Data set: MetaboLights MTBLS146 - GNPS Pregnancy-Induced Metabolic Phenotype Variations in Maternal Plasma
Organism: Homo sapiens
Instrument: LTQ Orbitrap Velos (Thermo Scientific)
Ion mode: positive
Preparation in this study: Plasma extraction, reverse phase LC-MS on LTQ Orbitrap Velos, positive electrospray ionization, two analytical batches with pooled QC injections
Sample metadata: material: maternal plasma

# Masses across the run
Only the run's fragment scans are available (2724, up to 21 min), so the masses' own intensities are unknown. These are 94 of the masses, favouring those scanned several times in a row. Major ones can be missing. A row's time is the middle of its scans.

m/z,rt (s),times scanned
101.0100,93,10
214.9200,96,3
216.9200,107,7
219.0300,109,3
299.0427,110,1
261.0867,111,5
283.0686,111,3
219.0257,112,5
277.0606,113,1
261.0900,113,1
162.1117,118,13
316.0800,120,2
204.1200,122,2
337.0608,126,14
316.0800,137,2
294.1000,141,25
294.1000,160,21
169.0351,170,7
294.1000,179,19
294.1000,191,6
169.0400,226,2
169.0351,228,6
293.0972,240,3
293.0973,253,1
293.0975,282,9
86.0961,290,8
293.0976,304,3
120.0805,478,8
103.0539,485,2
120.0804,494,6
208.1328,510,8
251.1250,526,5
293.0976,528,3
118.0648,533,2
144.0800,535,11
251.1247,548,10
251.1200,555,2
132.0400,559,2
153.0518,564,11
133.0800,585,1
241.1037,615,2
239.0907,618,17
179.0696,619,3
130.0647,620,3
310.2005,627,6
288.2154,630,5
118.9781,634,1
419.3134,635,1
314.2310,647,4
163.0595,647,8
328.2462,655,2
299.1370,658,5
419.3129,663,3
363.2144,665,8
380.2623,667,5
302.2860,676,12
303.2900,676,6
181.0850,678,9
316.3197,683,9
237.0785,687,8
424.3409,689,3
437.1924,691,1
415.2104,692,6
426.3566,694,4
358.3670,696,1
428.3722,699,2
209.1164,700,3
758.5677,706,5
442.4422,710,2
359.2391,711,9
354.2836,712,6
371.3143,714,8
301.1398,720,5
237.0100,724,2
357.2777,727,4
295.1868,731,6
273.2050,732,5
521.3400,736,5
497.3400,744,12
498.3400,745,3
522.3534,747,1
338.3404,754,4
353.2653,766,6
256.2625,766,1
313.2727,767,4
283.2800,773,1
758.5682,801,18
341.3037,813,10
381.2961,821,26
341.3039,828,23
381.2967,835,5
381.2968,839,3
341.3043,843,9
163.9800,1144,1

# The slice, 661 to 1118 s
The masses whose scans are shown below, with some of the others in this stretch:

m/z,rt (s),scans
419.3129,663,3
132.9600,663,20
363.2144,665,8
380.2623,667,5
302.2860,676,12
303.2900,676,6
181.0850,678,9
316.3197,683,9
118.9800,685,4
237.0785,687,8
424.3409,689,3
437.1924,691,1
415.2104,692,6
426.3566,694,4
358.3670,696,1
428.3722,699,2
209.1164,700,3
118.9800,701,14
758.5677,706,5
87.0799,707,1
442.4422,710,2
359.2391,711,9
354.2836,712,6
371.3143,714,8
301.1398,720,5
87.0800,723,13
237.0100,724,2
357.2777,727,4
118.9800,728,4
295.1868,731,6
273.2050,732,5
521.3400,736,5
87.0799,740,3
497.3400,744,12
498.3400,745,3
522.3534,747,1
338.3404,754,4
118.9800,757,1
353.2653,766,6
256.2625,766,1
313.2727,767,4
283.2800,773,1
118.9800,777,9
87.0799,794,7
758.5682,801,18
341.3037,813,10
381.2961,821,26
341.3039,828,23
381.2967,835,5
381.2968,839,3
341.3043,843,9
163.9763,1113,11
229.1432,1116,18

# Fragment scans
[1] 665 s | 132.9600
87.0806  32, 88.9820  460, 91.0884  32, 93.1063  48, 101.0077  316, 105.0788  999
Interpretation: Likely inorganic or metal-containing ion. A better scan would help confirm this. Confidence 0.78.

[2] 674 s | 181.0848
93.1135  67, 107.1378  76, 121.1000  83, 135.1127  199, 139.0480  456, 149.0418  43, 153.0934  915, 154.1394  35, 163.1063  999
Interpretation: Best ion formula, uncertain: C10H13O3+. A better scan would help confirm this. Some main peaks are unassigned, so the spectrum may be mixed.

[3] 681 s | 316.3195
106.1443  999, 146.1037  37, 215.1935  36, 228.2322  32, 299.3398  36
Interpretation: Best ion formula, uncertain: C19H42NO2+. A better scan would help confirm this. Some main peaks are unassigned, so the spectrum may be mixed.

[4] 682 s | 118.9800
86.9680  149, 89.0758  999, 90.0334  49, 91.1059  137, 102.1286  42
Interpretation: Likely inorganic or metal-containing ion. A better scan would help confirm this. Confidence 0.78.

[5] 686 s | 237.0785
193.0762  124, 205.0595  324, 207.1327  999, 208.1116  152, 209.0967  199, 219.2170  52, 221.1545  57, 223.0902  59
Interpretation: Likely siloxane background ion. A better scan would help confirm this. Confidence 0.93.

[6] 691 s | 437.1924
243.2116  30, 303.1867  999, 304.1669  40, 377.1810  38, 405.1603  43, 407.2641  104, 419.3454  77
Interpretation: Best ion formula, uncertain: C24H30NaO6+. Another ion of the same compound would help confirm this. Some main peaks are unassigned, so the spectrum may be mixed.

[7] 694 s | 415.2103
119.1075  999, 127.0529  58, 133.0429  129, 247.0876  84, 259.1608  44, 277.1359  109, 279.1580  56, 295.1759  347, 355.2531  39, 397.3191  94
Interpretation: Best ion formula, uncertain: C24H31O6+. A better scan would help confirm this. Confidence 0.78.
Peak formulas, by exact mass:
  119.1075 C6H15O2+
  127.0529 C10H7+
  279.1580 C16H23O4+

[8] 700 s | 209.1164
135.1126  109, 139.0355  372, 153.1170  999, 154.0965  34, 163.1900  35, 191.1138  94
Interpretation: Composition C12H17O3+; not identified further. A better scan would help confirm this. Some main peaks are unassigned, so the spectrum may be mixed.

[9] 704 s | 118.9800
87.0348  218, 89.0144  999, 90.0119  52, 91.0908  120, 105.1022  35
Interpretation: Likely inorganic or metal-containing ion. A better scan would help confirm this. Confidence 0.78.

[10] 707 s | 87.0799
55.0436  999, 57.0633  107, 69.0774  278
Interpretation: Composition C5H11O+; not identified further. A better scan would help confirm this. Some main peaks are unassigned, so the spectrum may be mixed.

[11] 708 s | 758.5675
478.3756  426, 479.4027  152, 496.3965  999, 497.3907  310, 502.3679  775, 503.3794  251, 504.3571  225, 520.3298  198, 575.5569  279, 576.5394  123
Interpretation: Best ion formula, uncertain: C42H81NO8P+. A better scan would help confirm this. Confidence 0.75.
Peak formulas, by exact mass:
  496.3965 C29H54NO5+
  502.3679 C27H53NO5P+
  575.5569 C35H76O3P+

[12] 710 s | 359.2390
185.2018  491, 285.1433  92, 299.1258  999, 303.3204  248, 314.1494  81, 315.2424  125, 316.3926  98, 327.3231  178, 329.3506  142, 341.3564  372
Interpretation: Likely siloxane background ion. A better scan would help confirm this. Confidence 0.93.

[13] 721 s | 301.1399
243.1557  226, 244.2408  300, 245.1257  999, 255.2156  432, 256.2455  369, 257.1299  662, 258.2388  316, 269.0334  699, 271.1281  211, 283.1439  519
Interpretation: Best ion formula, uncertain: C16H22NaO4+. Another ion of the same compound would help confirm this. Some main peaks are unassigned, so the spectrum may be mixed.

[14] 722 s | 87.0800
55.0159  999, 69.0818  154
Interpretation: Best ion formula, uncertain: C5H11O+. A better scan would help confirm this. Some main peaks are unassigned, so the spectrum may be mixed.

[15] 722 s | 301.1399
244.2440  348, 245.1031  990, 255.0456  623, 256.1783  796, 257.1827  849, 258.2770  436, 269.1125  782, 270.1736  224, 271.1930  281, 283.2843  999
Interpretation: Best ion formula, uncertain: C16H22NaO4+. Another ion of the same compound would help confirm this. Some main peaks are unassigned, so the spectrum may be mixed.

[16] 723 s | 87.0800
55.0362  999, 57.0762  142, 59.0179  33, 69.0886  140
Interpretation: Composition C5H11O+; not identified further. A better scan would help confirm this. Some main peaks are unassigned, so the spectrum may be mixed.

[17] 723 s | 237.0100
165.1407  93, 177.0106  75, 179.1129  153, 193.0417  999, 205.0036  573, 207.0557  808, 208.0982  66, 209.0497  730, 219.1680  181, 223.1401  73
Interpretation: Likely inorganic or metal-containing ion. A better scan would help confirm this. Confidence 0.71.

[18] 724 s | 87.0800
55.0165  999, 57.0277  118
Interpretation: Best ion formula, uncertain: C5H11O+. A better scan would help confirm this. Some main peaks are unassigned, so the spectrum may be mixed.

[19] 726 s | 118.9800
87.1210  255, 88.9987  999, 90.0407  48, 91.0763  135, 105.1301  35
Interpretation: Likely inorganic or metal-containing ion. A better scan would help confirm this. Confidence 0.78.

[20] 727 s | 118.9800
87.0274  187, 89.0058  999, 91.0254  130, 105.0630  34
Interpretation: Likely inorganic or metal-containing ion. A better scan would help confirm this. Confidence 0.78.

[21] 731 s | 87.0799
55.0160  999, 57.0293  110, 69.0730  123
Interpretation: Best ion formula, uncertain: C5H11O+. Some main peaks are unassigned, so the spectrum may be mixed.

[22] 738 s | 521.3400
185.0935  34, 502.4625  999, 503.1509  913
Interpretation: Best ion formula, uncertain: C26H51NO7P+. The selected precursor is its M+1 isotope peak.

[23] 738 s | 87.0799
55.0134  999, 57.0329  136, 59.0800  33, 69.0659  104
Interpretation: Best ion formula, uncertain: C5H11O+. A better scan would help confirm this. Some main peaks are unassigned, so the spectrum may be mixed.

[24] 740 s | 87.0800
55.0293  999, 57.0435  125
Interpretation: Best ion formula, uncertain: C5H11O+. A better scan would help confirm this. Some main peaks are unassigned, so the spectrum may be mixed.

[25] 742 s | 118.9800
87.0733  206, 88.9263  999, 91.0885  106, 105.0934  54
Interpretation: Likely inorganic or metal-containing ion. A better scan would help confirm this. Confidence 0.78.

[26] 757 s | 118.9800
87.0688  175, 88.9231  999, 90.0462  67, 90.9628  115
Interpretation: Likely inorganic or metal-containing ion. A better scan would help confirm this. Confidence 0.78.

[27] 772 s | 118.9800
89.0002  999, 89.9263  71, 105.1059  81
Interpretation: Likely inorganic or metal-containing ion. A better scan would help confirm this. Confidence 0.78.

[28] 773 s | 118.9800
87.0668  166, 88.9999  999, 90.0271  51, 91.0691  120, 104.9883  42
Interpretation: Likely inorganic or metal-containing ion. A better scan would help confirm this. Confidence 0.78.

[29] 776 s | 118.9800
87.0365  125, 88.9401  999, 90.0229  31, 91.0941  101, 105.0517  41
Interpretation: Likely inorganic or metal-containing ion. A better scan would help confirm this. Confidence 0.78.

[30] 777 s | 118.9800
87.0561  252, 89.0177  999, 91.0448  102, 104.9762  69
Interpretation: Likely inorganic or metal-containing ion. A better scan would help confirm this. Confidence 0.78.

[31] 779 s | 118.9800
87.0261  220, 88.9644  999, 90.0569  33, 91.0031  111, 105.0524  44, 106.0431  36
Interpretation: Likely inorganic or metal-containing ion. A better scan would help confirm this. Confidence 0.78.

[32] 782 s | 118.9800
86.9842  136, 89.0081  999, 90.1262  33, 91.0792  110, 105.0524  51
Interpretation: Likely inorganic or metal-containing ion. A better scan would help confirm this. Confidence 0.78.

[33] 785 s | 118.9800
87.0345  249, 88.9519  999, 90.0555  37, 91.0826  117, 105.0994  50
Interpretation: Likely inorganic or metal-containing ion. A better scan would help confirm this. Confidence 0.78.

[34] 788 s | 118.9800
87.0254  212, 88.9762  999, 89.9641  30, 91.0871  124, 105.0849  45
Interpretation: Likely inorganic or metal-containing ion. A better scan would help confirm this. Confidence 0.78.

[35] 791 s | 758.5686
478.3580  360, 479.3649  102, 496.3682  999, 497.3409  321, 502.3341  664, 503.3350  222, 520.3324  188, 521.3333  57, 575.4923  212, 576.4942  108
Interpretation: Best ion formula, uncertain: C42H81NO8P+. A better scan would help confirm this. Confidence 0.82.
Peak formulas, by exact mass:
  479.3649 C29H52O3P+
  497.3409 C28H50O5P+

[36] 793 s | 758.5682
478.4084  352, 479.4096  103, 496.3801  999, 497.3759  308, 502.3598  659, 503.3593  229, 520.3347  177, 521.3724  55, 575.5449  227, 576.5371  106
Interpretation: Best ion formula, uncertain: C42H81NO8P+. A better scan would help confirm this. Confidence 0.75.
Peak formulas, by exact mass:
  497.3759 C29H54O4P+
  520.3347 C26H51NO7P+
  575.5449 C38H71O3+
  576.5371 C37H70NO3+

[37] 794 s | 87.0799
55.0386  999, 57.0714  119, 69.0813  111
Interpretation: Composition C5H11O+; not identified further. A better scan would help confirm this. Some main peaks are unassigned, so the spectrum may be mixed.

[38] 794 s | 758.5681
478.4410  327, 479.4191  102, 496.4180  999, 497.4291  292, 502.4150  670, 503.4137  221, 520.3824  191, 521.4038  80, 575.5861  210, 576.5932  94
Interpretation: Best ion formula, uncertain: C42H81NO8P+. A better scan would help confirm this.

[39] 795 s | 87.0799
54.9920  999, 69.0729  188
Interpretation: Composition C5H11O+; not identified further. A better scan would help confirm this. Some main peaks are unassigned, so the spectrum may be mixed.

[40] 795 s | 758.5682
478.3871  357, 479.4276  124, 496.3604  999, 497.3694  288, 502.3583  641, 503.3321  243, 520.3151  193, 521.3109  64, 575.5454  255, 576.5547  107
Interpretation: Best ion formula, uncertain: C42H81NO8P+.

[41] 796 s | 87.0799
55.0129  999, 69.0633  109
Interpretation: Best ion formula, uncertain: C5H11O+. A better scan would help confirm this. Some main peaks are unassigned, so the spectrum may be mixed.

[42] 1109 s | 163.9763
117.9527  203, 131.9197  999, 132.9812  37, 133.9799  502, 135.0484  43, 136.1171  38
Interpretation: Likely inorganic or metal-containing ion. Confidence 0.65.

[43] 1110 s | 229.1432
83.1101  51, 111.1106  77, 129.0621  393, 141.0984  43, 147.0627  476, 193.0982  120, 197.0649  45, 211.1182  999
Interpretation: Composition C12H21O4+; not identified further. A better scan would help confirm this. Some main peaks are unassigned, so the spectrum may be mixed.

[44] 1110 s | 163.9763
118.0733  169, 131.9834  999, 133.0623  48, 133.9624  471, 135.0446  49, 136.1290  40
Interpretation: Likely inorganic or metal-containing ion. Confidence 0.80.

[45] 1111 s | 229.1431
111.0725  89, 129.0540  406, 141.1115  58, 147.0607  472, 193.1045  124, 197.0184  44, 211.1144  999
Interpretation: Composition C12H21O4+; not identified further. A better scan would help confirm this. Some main peaks are unassigned, so the spectrum may be mixed.

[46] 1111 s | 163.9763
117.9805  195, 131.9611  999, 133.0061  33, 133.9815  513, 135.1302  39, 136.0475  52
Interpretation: Likely inorganic or metal-containing ion. A better scan would help confirm this. Confidence 0.78.

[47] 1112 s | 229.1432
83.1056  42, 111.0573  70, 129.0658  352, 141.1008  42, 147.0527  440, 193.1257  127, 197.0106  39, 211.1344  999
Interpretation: Best ion formula, uncertain: C12H21O4+. A better scan would help confirm this. Confidence 0.86.
Peak formulas, by exact mass:
  211.1344 C12H19O3+ (H2O lost)

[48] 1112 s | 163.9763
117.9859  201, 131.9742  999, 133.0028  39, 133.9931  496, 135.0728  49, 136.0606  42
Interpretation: Likely inorganic or metal-containing ion. A better scan would help confirm this. Confidence 0.70.

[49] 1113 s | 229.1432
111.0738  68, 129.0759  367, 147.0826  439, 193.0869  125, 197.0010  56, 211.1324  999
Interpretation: Best ion formula, uncertain: C12H21O4+. A better scan would help confirm this. Confidence 0.86.
Peak formulas, by exact mass:
  211.1324 C12H19O3+ (H2O lost)

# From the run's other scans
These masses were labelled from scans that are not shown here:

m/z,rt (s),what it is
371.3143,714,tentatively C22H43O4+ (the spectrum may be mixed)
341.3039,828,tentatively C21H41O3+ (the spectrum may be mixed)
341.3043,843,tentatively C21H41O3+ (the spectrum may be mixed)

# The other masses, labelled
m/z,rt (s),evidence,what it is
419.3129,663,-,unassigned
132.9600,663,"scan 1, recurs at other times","probably an inorganic or metal-containing ion (perhaps background, or a peak's tail)"
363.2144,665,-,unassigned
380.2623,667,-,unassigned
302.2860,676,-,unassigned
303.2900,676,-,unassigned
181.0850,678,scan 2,tentatively C10H13O3+ (the spectrum may be mixed)
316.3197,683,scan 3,tentatively C19H42NO2+ (the spectrum may be mixed)
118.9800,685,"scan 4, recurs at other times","probably an inorganic or metal-containing ion (perhaps background, or a peak's tail)"
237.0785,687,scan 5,probably a siloxane background ion
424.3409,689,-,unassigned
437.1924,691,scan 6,tentatively C24H30NaO6+ (the spectrum may be mixed)
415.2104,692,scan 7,tentatively C24H31O6+
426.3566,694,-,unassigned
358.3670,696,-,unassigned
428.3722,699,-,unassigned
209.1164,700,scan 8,probably C12H17O3+ (the spectrum may be mixed)
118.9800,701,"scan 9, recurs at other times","probably an inorganic or metal-containing ion (perhaps background, or a peak's tail)"
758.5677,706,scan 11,tentatively C42H81NO8P+
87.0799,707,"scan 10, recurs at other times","probably C5H11O+ (the spectrum may be mixed) (perhaps background, or a peak's tail)"
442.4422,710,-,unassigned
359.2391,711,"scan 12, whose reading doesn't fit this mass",unassigned
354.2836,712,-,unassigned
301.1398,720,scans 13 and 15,tentatively C16H22NaO4+ (the spectrum may be mixed)
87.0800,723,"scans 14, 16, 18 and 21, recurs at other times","tentatively C5H11O+ (the spectrum may be mixed) (perhaps background, or a peak's tail)"
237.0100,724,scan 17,probably an inorganic or metal-containing ion
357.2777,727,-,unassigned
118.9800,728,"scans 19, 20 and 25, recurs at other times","probably an inorganic or metal-containing ion (perhaps background, or a peak's tail)"
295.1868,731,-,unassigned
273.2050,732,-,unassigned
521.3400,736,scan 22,perhaps an isotope peak of C26H51NO7P+
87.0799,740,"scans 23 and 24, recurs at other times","tentatively C5H11O+ (the spectrum may be mixed) (perhaps background, or a peak's tail)"
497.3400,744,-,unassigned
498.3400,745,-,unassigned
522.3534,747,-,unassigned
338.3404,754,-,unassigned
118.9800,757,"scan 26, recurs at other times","probably an inorganic or metal-containing ion (perhaps background, or a peak's tail)"
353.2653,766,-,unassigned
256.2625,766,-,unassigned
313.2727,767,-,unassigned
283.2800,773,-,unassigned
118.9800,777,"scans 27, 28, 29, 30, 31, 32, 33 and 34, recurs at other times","probably an inorganic or metal-containing ion (perhaps background, or a peak's tail)"
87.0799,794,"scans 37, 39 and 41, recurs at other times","probably C5H11O+ (the spectrum may be mixed) (perhaps background, or a peak's tail)"
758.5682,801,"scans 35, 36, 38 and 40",tentatively C42H81NO8P+
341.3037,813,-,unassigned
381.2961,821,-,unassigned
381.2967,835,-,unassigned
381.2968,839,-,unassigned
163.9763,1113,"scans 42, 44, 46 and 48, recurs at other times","probably an inorganic or metal-containing ion (perhaps background, or a peak's tail)"
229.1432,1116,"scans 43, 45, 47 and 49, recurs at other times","probably C12H21O4+ (the spectrum may be mixed) (perhaps background, or a peak's tail)"